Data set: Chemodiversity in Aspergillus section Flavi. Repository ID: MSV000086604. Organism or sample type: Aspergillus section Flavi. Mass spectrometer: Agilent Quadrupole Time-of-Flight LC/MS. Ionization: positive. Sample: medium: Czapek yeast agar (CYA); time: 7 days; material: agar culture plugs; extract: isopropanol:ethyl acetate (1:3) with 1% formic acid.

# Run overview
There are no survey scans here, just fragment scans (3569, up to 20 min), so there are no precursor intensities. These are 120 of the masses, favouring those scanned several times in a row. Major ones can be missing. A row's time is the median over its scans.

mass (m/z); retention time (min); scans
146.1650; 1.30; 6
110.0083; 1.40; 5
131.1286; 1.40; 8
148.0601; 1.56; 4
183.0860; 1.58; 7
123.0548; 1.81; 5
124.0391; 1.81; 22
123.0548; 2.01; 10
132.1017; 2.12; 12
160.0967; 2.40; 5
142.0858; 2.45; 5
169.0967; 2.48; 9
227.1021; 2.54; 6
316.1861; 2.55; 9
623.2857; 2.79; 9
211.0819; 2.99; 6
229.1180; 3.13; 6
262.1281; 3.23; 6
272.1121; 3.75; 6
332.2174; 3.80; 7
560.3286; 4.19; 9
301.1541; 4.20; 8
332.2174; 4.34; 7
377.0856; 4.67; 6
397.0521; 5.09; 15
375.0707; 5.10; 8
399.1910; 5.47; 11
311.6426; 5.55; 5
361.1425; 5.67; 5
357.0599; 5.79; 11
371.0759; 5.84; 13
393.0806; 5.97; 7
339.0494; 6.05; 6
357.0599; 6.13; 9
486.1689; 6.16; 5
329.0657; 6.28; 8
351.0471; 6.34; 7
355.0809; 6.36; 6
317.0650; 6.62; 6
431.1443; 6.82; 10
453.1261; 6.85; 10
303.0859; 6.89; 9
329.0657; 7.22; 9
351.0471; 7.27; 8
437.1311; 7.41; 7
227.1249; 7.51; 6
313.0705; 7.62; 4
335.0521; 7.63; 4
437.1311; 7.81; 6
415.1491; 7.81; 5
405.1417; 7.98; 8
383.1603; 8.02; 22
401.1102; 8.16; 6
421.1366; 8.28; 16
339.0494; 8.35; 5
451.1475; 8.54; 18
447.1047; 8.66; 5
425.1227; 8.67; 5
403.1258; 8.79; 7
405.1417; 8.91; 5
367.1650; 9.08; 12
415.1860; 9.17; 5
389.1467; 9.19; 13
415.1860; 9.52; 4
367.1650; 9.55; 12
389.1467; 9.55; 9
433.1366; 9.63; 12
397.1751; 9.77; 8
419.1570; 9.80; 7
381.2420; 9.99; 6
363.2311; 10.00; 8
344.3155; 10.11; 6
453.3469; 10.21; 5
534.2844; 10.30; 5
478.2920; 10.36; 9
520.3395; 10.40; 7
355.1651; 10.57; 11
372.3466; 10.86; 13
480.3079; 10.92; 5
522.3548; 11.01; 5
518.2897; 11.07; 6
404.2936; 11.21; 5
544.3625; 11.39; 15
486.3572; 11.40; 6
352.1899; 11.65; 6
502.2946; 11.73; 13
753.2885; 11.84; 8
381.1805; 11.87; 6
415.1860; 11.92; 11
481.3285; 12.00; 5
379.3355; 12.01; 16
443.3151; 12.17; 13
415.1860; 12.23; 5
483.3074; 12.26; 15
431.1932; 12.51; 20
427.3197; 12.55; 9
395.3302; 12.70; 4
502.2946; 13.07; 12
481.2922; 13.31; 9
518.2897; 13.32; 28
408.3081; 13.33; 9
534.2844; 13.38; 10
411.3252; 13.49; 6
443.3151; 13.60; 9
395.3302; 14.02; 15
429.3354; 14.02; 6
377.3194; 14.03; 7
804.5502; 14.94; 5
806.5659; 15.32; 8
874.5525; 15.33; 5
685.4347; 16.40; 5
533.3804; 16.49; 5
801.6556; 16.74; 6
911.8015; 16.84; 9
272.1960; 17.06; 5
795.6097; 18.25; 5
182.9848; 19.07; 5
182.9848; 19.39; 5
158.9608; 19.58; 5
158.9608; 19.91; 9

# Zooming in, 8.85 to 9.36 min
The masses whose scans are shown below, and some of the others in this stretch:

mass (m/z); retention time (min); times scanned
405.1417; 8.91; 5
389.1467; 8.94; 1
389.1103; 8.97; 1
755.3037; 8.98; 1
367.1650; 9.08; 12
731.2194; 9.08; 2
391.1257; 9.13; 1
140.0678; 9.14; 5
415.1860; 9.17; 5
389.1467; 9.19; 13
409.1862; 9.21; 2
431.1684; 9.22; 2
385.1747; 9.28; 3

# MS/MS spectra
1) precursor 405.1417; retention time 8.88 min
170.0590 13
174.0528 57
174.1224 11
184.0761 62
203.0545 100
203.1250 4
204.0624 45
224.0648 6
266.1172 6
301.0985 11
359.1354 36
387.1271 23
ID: Ion C21H20F3N2O3+; neutral C21H19F3N2O3, RDBE 12; structure open.
Assigned peaks:
- 359.1354 C20H18F3N2O+
- 301.0985 C16H14FN2O3+
- 174.0528 C8H7F3N+
- 170.0590 C11H8NO+

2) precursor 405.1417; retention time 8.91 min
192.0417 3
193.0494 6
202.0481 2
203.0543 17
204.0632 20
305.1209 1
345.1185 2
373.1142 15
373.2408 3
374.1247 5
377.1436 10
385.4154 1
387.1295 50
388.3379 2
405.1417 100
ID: Likely formula C21H22N2O5 ([M+Na]+, ion C21H22N2NaO5+).
Assigned peaks:
- 405.1417 C21H22N2NaO5+ precursor
- 387.1295 C21H20N2NaO4+
- 373.1142 C20H18N2NaO4+
- 345.1185 C19H18N2NaO3+
- 204.0632 C9H11NNaO3+
- 203.0543 C9H10NNaO3+•
- 193.0494 C10H9O4+
- 192.0417 C11H7NNaO+

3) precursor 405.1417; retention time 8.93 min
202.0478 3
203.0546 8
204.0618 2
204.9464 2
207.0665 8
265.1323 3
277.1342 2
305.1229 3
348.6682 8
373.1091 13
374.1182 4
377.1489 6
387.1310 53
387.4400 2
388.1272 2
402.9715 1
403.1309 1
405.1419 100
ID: Likely formula C21H22N2O5 ([M+Na]+, ion C21H22N2NaO5+).
Assigned peaks:
- 405.1419 C21H22N2NaO5+ precursor
- 387.1310 C21H20N2NaO4+
- 265.1323 C17H17N2O+
- 207.0665 C14H9NO+•
- 204.0618 C9H11NNaO3+
- 203.0546 C9H10NNaO3+•
- 202.0478 C9H9NNaO3+

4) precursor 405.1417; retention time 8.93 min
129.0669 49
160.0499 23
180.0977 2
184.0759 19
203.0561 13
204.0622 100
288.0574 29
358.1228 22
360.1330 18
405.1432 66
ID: Likely formula C21H22N2O5 ([M+Na]+, ion C21H22N2NaO5+). This scan alone may not settle the call.
Assigned peaks:
- 405.1432 C21H22N2NaO5+ precursor
- 204.0622 C9H11NNaO3+
- 184.0759 C12H10NO+
- 160.0499 C8H9NaO2+•

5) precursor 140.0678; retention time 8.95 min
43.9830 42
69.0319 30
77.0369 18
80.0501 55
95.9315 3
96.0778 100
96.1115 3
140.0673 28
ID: Likely formula C5H11NO2 ([M+Na]+, ion C5H11NNaO2+). This scan alone may not settle the call.
Assigned peaks:
- 140.0673 C5H11NNaO2+ precursor
- 96.0778 C4H11NNa+
- 80.0501 C5H6N+

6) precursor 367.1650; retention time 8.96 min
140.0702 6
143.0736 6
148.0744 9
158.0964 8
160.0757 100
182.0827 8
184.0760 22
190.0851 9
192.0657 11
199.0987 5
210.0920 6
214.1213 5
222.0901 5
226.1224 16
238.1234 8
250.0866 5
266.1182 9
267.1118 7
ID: Likely formula C21H22N2O4 ([M+H]+, ion C21H23N2O4+).
Assigned peaks:
- 267.1118 C16H15N2O2+
- 250.0866 C16H12NO2+
- 226.1224 C15H16NO+
- 222.0901 C15H12NO+
- 214.1213 C14H16NO+
- 192.0657 C10H10NO3+
- 190.0851 C11H12NO2+
- 184.0760 C12H10NO+
- 160.0757 C10H10NO+
- 158.0964 C11H12N+
- 148.0744 C9H10NO+
- 140.0702 C7H10NO2+
Ranked candidates for C21H22N2O4 [M+H]+:
- Speradine a, CC(=O)C1=C(O)C2C3C4C(=O)N(C)c5cccc(c54)CC3C(C)(C)N2C1=O: 0.42
- something else: 0.58

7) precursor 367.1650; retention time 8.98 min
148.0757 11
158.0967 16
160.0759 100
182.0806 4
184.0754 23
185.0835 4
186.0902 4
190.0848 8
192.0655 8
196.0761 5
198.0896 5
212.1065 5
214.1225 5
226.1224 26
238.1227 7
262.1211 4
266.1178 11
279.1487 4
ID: Likely formula C21H22N2O4 ([M+H]+, ion C21H23N2O4+).
Assigned peaks:
- 279.1487 C18H19N2O+
- 266.1178 C17H16NO2+
- 262.1211 C18H16NO+
- 238.1227 C16H16NO+
- 226.1224 C15H16NO+
- 214.1225 C14H16NO+
- 212.1065 C14H14NO+
- 196.0761 C13H10NO+
- 192.0655 C10H10NO3+
- 190.0848 C11H12NO2+
- 186.0902 C12H12NO+
- 184.0754 C12H10NO+
- 182.0806 C9H12NO3+
- 160.0759 C10H10NO+
- 158.0967 C11H12N+
- 148.0757 C9H10NO+
Ranked candidates for C21H22N2O4 [M+H]+:
- Speradine a, CC(=O)C1=C(O)C2C3C4C(=O)N(C)c5cccc(c54)CC3C(C)(C)N2C1=O: 0.42
- something else: 0.58

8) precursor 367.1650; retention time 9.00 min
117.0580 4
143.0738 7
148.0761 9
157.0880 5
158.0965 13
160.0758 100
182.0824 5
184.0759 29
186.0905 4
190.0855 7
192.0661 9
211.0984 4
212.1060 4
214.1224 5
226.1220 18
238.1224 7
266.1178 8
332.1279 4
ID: Likely formula C21H22N2O4 ([M+H]+, ion C21H23N2O4+).
Assigned peaks:
- 332.1279 C21H18NO3+
- 266.1178 C17H16NO2+
- 238.1224 C16H16NO+
- 226.1220 C15H16NO+
- 214.1224 C14H16NO+
- 190.0855 C11H12NO2+
- 186.0905 C12H12NO+
- 184.0759 C12H10NO+
- 160.0758 C10H10NO+
- 158.0965 C11H12N+
- 148.0761 C9H10NO+
Ranked candidates for C21H22N2O4 [M+H]+:
- Speradine a, CC(=O)C1=C(O)C2C3C4C(=O)N(C)c5cccc(c54)CC3C(C)(C)N2C1=O: 0.42
- something else: 0.58

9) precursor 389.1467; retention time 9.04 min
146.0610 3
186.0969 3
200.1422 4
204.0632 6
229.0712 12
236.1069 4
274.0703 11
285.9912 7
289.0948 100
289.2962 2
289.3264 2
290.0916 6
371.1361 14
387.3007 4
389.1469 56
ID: Likely formula C21H22N2O4 ([M+Na]+, ion C21H22N2NaO4+). Likely class: Isoindoles and derivatives. This ion alone may not settle the call.
Assigned peaks:
- 389.1469 C21H22N2NaO4+ precursor
- 371.1361 C21H20N2NaO3+
- 289.0948 C16H14N2NaO2+
- 274.0703 C15H11N2NaO2+•
- 236.1069 C16H14NO+
- 229.0712 C11H12NNaO3+•
- 204.0632 C9H11NNaO3+
- 200.1422 C14H18N+

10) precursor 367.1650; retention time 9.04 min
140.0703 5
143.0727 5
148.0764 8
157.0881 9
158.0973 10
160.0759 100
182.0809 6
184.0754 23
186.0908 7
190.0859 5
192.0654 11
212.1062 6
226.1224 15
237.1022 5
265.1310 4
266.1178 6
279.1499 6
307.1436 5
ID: Likely formula C21H22N2O4 ([M+H]+, ion C21H23N2O4+).
Assigned peaks:
- 307.1436 C19H19N2O2+
- 266.1178 C17H16NO2+
- 237.1022 C15H13N2O+
- 226.1224 C15H16NO+
- 212.1062 C14H14NO+
- 192.0654 C10H10NO3+
- 190.0859 C11H12NO2+
- 186.0908 C12H12NO+
- 184.0754 C12H10NO+
- 182.0809 C9H12NO3+
- 160.0759 C10H10NO+
- 140.0703 C7H10NO2+
Ranked candidates for C21H22N2O4 [M+H]+:
- Speradine a, CC(=O)C1=C(O)C2C3C4C(=O)N(C)c5cccc(c54)CC3C(C)(C)N2C1=O: 0.42
- something else: 0.58

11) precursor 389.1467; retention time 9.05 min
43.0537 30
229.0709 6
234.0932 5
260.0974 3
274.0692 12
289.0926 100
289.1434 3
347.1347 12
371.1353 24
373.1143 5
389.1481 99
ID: Composition C21H22N2NaO4+; not identified further. This ion alone may not settle the call.

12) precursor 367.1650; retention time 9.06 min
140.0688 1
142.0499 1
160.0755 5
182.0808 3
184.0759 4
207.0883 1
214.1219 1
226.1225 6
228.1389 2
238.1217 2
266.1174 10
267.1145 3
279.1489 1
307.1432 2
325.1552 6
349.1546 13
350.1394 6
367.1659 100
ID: Mass differences fit H2O to 349.1546, C2H2O to 325.1552, C2H4O2 to 307.1432, C5H7NO3 to 238.1217. Candidate ion formulas, none certain: C21H23N2O4+, score 0.86; C16H28N2NaO4S+, score 0.13. If right, neutral C21H22N2O4, [M+H]+. Under C21H23N2O4+: fragments: 350.1394 C21H20NO4+, 349.1546 C21H21N2O3+, 325.1552 C19H21N2O3+, 307.1432 C19H19N2O2+, 279.1489 C18H19N2O+, 266.1174 C17H16NO2+, 238.1217 C16H16NO+, 226.1225 C15H16NO+, 214.1219 C14H16NO+, 184.0759 C12H10NO+, 182.0808 C9H12NO3+, 160.0755 C10H10NO+, 142.0499 C6H8NO3+.

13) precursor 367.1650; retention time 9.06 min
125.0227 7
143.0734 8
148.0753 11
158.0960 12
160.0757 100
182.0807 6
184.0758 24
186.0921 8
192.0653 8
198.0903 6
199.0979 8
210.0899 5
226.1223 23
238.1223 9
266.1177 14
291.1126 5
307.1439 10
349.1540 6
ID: Likely formula C21H22N2O4 ([M+H]+, ion C21H23N2O4+).
Assigned peaks:
- 349.1540 C21H21N2O3+
- 307.1439 C19H19N2O2+
- 291.1126 C18H15N2O2+
- 266.1177 C17H16NO2+
- 238.1223 C16H16NO+
- 226.1223 C15H16NO+
- 210.0899 C14H12NO+
- 198.0903 C13H12NO+
- 192.0653 C10H10NO3+
- 184.0758 C12H10NO+
- 182.0807 C9H12NO3+
- 160.0757 C10H10NO+
- 158.0960 C11H12N+
- 148.0753 C9H10NO+
- 125.0227 C6H5O3+
Ranked candidates for C21H22N2O4 [M+H]+:
- Speradine a, CC(=O)C1=C(O)C2C3C4C(=O)N(C)c5cccc(c54)CC3C(C)(C)N2C1=O: 0.42
- something else: 0.58

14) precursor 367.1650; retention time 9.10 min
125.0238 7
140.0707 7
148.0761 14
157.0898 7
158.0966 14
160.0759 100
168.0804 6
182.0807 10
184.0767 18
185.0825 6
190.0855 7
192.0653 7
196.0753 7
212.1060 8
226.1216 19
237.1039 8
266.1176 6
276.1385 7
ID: Likely formula C21H22N2O4 ([M+H]+, ion C21H23N2O4+).
Assigned peaks:
- 276.1385 C19H18NO+
- 266.1176 C17H16NO2+
- 226.1216 C15H16NO+
- 212.1060 C14H14NO+
- 196.0753 C13H10NO+
- 192.0653 C10H10NO3+
- 190.0855 C11H12NO2+
- 182.0807 C9H12NO3+
- 168.0804 C12H10N+
- 160.0759 C10H10NO+
- 158.0966 C11H12N+
- 148.0761 C9H10NO+
- 140.0707 C7H10NO2+
- 125.0238 C6H5O3+
Ranked candidates for C21H22N2O4 [M+H]+:
- Speradine a, CC(=O)C1=C(O)C2C3C4C(=O)N(C)c5cccc(c54)CC3C(C)(C)N2C1=O: 0.42
- something else: 0.58

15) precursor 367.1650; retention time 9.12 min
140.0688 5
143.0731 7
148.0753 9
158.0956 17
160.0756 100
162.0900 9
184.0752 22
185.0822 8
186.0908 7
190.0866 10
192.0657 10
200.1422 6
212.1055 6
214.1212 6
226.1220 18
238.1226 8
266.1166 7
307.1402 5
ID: Likely formula C21H22N2O4 ([M+H]+, ion C21H23N2O4+).
Assigned peaks:
- 266.1166 C17H16NO2+
- 238.1226 C16H16NO+
- 226.1220 C15H16NO+
- 214.1212 C14H16NO+
- 212.1055 C14H14NO+
- 200.1422 C14H18N+
- 192.0657 C10H10NO3+
- 190.0866 C11H12NO2+
- 186.0908 C12H12NO+
- 184.0752 C12H10NO+
- 162.0900 C10H12NO+
- 160.0756 C10H10NO+
- 158.0956 C11H12N+
- 148.0753 C9H10NO+
Ranked candidates for C21H22N2O4 [M+H]+:
- Speradine a, CC(=O)C1=C(O)C2C3C4C(=O)N(C)c5cccc(c54)CC3C(C)(C)N2C1=O: 0.42
- something else: 0.58

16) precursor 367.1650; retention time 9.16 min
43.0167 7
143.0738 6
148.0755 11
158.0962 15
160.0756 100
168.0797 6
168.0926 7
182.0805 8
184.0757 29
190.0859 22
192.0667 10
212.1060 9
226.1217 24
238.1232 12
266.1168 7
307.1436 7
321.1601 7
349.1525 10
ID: Likely formula C21H22N2O4 ([M+H]+, ion C21H23N2O4+).
Assigned peaks:
- 349.1525 C21H21N2O3+
- 321.1601 C20H21N2O2+
- 307.1436 C19H19N2O2+
- 266.1168 C17H16NO2+
- 226.1217 C15H16NO+
- 212.1060 C14H14NO+
- 190.0859 C11H12NO2+
- 184.0757 C12H10NO+
- 182.0805 C9H12NO3+
- 168.0797 C12H10N+
- 160.0756 C10H10NO+
- 158.0962 C11H12N+
- 148.0755 C9H10NO+
Ranked candidates for C21H22N2O4 [M+H]+:
- Speradine a, CC(=O)C1=C(O)C2C3C4C(=O)N(C)c5cccc(c54)CC3C(C)(C)N2C1=O: 0.42
- something else: 0.58

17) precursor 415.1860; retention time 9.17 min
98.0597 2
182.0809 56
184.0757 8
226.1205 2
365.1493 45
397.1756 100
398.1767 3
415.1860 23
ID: Likely formula C22H26N2O6 ([M+H]+, ion C22H27N2O6+).
Assigned peaks:
- 415.1860 C22H27N2O6+ precursor
- 397.1756 C22H25N2O5+
- 365.1493 C21H21N2O4+
- 184.0757 C12H10NO+
- 182.0809 C9H12NO3+

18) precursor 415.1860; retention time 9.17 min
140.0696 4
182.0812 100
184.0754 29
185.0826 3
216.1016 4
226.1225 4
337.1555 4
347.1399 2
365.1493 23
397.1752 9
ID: Likely formula C22H26N2O6 ([M+H]+, ion C22H27N2O6+).
Assigned peaks:
- 397.1752 C22H25N2O5+
- 365.1493 C21H21N2O4+
- 184.0754 C12H10NO+
- 182.0812 C9H12NO3+

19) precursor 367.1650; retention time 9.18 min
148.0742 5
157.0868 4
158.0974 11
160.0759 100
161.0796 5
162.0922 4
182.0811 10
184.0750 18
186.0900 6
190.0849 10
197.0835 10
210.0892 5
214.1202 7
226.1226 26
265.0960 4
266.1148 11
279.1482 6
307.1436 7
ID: Likely formula C21H22N2O4 ([M+H]+, ion C21H23N2O4+).
Assigned peaks:
- 307.1436 C19H19N2O2+
- 279.1482 C18H19N2O+
- 265.0960 C16H13N2O2+
- 226.1226 C15H16NO+
- 190.0849 C11H12NO2+
- 186.0900 C12H12NO+
- 184.0750 C12H10NO+
- 182.0811 C9H12NO3+
- 160.0759 C10H10NO+
Ranked candidates for C21H22N2O4 [M+H]+:
- Speradine a, CC(=O)C1=C(O)C2C3C4C(=O)N(C)c5cccc(c54)CC3C(C)(C)N2C1=O: 0.42
- something else: 0.58

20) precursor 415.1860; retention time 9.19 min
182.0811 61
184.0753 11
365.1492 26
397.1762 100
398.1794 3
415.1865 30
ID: Likely formula C22H26N2O6 ([M+H]+, ion C22H27N2O6+).
Assigned peaks:
- 415.1865 C22H27N2O6+ precursor
- 397.1762 C22H25N2O5+
- 365.1492 C21H21N2O4+
- 184.0753 C12H10NO+
- 182.0811 C9H12NO3+

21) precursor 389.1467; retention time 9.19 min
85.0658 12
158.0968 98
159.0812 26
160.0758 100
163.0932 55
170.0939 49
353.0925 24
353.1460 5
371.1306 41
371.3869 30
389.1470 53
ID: Likely formula C21H22N2O4 ([M+Na]+, ion C21H22N2NaO4+). Likely class: Isoindoles and derivatives. This ion alone may not settle the call.
Assigned peaks:
- 389.1470 C21H22N2NaO4+ precursor
- 170.0939 C10H13NNa+
- 160.0758 C10H10NO+
- 158.0968 C11H12N+

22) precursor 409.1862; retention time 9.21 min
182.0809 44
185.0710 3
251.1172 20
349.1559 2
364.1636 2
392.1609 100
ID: Ion formula probably C22H25N4O4+.
Assigned peaks:
- 392.1609 C22H22N3O4+
- 251.1172 C16H15N2O+
- 182.0809 C9H12NO3+

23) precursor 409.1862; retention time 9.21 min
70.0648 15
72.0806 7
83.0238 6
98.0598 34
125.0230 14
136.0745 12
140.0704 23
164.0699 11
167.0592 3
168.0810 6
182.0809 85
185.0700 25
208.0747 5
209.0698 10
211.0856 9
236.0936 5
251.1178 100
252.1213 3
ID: Ion formula probably C22H25N4O4+.
Assigned peaks:
- 251.1178 C16H15N2O+
- 211.0856 C13H11N2O+
- 209.0698 C13H9N2O+
- 208.0747 C14H10NO+
- 185.0700 C11H9N2O+
- 182.0809 C9H12NO3+
- 168.0810 C12H10N+
- 164.0699 C9H10NO2+
- 140.0704 C7H10NO2+
- 136.0745 C8H10NO+
- 125.0230 C6H5O3+
- 98.0598 C5H8NO+
- 83.0238 C3H3N2O+
- 72.0806 C4H10N+
- 70.0648 C4H8N+

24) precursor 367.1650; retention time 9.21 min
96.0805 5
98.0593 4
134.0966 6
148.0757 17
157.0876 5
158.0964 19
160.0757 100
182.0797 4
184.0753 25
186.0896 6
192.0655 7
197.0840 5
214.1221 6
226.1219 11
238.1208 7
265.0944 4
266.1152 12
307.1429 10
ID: Likely formula C21H22N2O4 ([M+H]+, ion C21H23N2O4+).
Assigned peaks:
- 307.1429 C19H19N2O2+
- 226.1219 C15H16NO+
- 214.1221 C14H16NO+
- 192.0655 C10H10NO3+
- 184.0753 C12H10NO+
- 160.0757 C10H10NO+
- 158.0964 C11H12N+
- 148.0757 C9H10NO+
- 134.0966 C9H12N+
- 98.0593 C5H8NO+
- 96.0805 C6H10N+
Ranked candidates for C21H22N2O4 [M+H]+:
- Speradine a, CC(=O)C1=C(O)C2C3C4C(=O)N(C)c5cccc(c54)CC3C(C)(C)N2C1=O: 0.42
- something else: 0.58

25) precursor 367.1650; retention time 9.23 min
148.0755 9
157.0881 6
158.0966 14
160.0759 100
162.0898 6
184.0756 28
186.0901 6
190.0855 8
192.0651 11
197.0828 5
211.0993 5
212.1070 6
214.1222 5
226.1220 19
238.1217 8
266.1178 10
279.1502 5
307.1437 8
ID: Composition C21H23N2O4+; not identified further.
Assigned peaks:
- 307.1437 C19H19N2O2+
- 266.1178 C17H16NO2+
- 238.1217 C16H16NO+
- 226.1220 C15H16NO+
- 214.1222 C14H16NO+
- 212.1070 C14H14NO+
- 192.0651 C10H10NO3+
- 190.0855 C11H12NO2+
- 186.0901 C12H12NO+
- 184.0756 C12H10NO+
- 160.0759 C10H10NO+
- 158.0966 C11H12N+
- 148.0755 C9H10NO+

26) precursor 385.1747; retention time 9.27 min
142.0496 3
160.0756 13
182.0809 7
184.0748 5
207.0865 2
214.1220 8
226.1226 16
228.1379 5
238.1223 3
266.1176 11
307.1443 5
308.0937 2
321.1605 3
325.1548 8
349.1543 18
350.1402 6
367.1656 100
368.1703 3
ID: Likely formula C21H24N2O5 ([M+H]+, ion C21H25N2O5+).
Assigned peaks:
- 367.1656 C21H23N2O4+
- 349.1543 C21H21N2O3+
- 325.1548 C19H21N2O3+
- 307.1443 C19H19N2O2+
- 266.1176 C17H16NO2+
- 228.1379 C15H18NO+
- 226.1226 C15H16NO+
- 214.1220 C14H16NO+
- 184.0748 C12H10NO+
- 182.0809 C9H12NO3+
- 160.0756 C10H10NO+
Ranked candidates for C21H24N2O5 [M+H]+:
- CC(=O)C1=C(O)C2C3C(Cc4cccc5c4C3(O)C(O)N5C)C(C)(C)N2C1=O (in silico): 0.18
- something else: 0.82

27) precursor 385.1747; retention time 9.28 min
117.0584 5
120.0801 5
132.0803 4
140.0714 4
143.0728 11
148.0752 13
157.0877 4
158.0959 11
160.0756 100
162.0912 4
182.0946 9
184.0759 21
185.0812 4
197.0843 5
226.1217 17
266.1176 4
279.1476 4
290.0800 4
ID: Likely formula C21H24N2O5 ([M+H]+, ion C21H25N2O5+).
Assigned peaks:
- 290.0800 C18H12NO3+
- 226.1217 C15H16NO+
- 184.0759 C12H10NO+
- 160.0756 C10H10NO+
- 158.0959 C11H12N+
- 148.0752 C9H10NO+
- 143.0728 C10H9N+•
- 120.0801 C8H10N+

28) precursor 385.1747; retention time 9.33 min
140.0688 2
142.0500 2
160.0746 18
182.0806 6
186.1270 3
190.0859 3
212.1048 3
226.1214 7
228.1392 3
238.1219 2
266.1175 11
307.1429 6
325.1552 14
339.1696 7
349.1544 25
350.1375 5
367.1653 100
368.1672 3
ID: Likely formula C21H24N2O5 ([M+H]+, ion C21H25N2O5+).
Assigned peaks:
- 367.1653 C21H23N2O4+
- 350.1375 C21H20NO4+
- 349.1544 C21H21N2O3+
- 339.1696 C20H23N2O3+
- 325.1552 C19H21N2O3+
- 307.1429 C19H19N2O2+
- 266.1175 C17H16NO2+
- 226.1214 C15H16NO+
- 182.0806 C9H12NO3+
- 160.0746 C10H10NO+
Ranked candidates for C21H24N2O5 [M+H]+:
- CC(=O)C1=C(O)C2C3C(Cc4cccc5c4C3(O)C(O)N5C)C(C)(C)N2C1=O (in silico): 0.18
- something else: 0.82

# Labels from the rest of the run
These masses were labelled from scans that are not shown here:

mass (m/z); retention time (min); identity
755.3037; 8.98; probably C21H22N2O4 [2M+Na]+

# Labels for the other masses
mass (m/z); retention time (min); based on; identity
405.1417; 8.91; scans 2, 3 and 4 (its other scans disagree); probably C21H22N2O5 [M+Na]+
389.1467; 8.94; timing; probably [M+Na]+ of the molecule that gives 755.3037 (C21H22N2O4)
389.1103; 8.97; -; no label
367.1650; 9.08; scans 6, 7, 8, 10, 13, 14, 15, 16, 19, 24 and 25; probably C21H22N2O4 [M+H]+
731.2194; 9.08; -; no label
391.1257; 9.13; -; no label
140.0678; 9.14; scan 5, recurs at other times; probably C5H11NO2 [M+Na]+ (perhaps background, or a peak's tail)
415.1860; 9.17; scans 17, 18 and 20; probably C22H26N2O6 [M+H]+
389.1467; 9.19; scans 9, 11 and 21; probably C21H22N2O4 [M+Na]+
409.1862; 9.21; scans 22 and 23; tentatively C22H25N4O4+
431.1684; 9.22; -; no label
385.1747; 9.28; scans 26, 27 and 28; probably C21H24N2O5 [M+H]+

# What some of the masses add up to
- At 8.98 min, 2 masses probably come from one molecule, C21H22N2O4: 755.3037 [2M+Na]+ and 389.1467 [M+Na]+.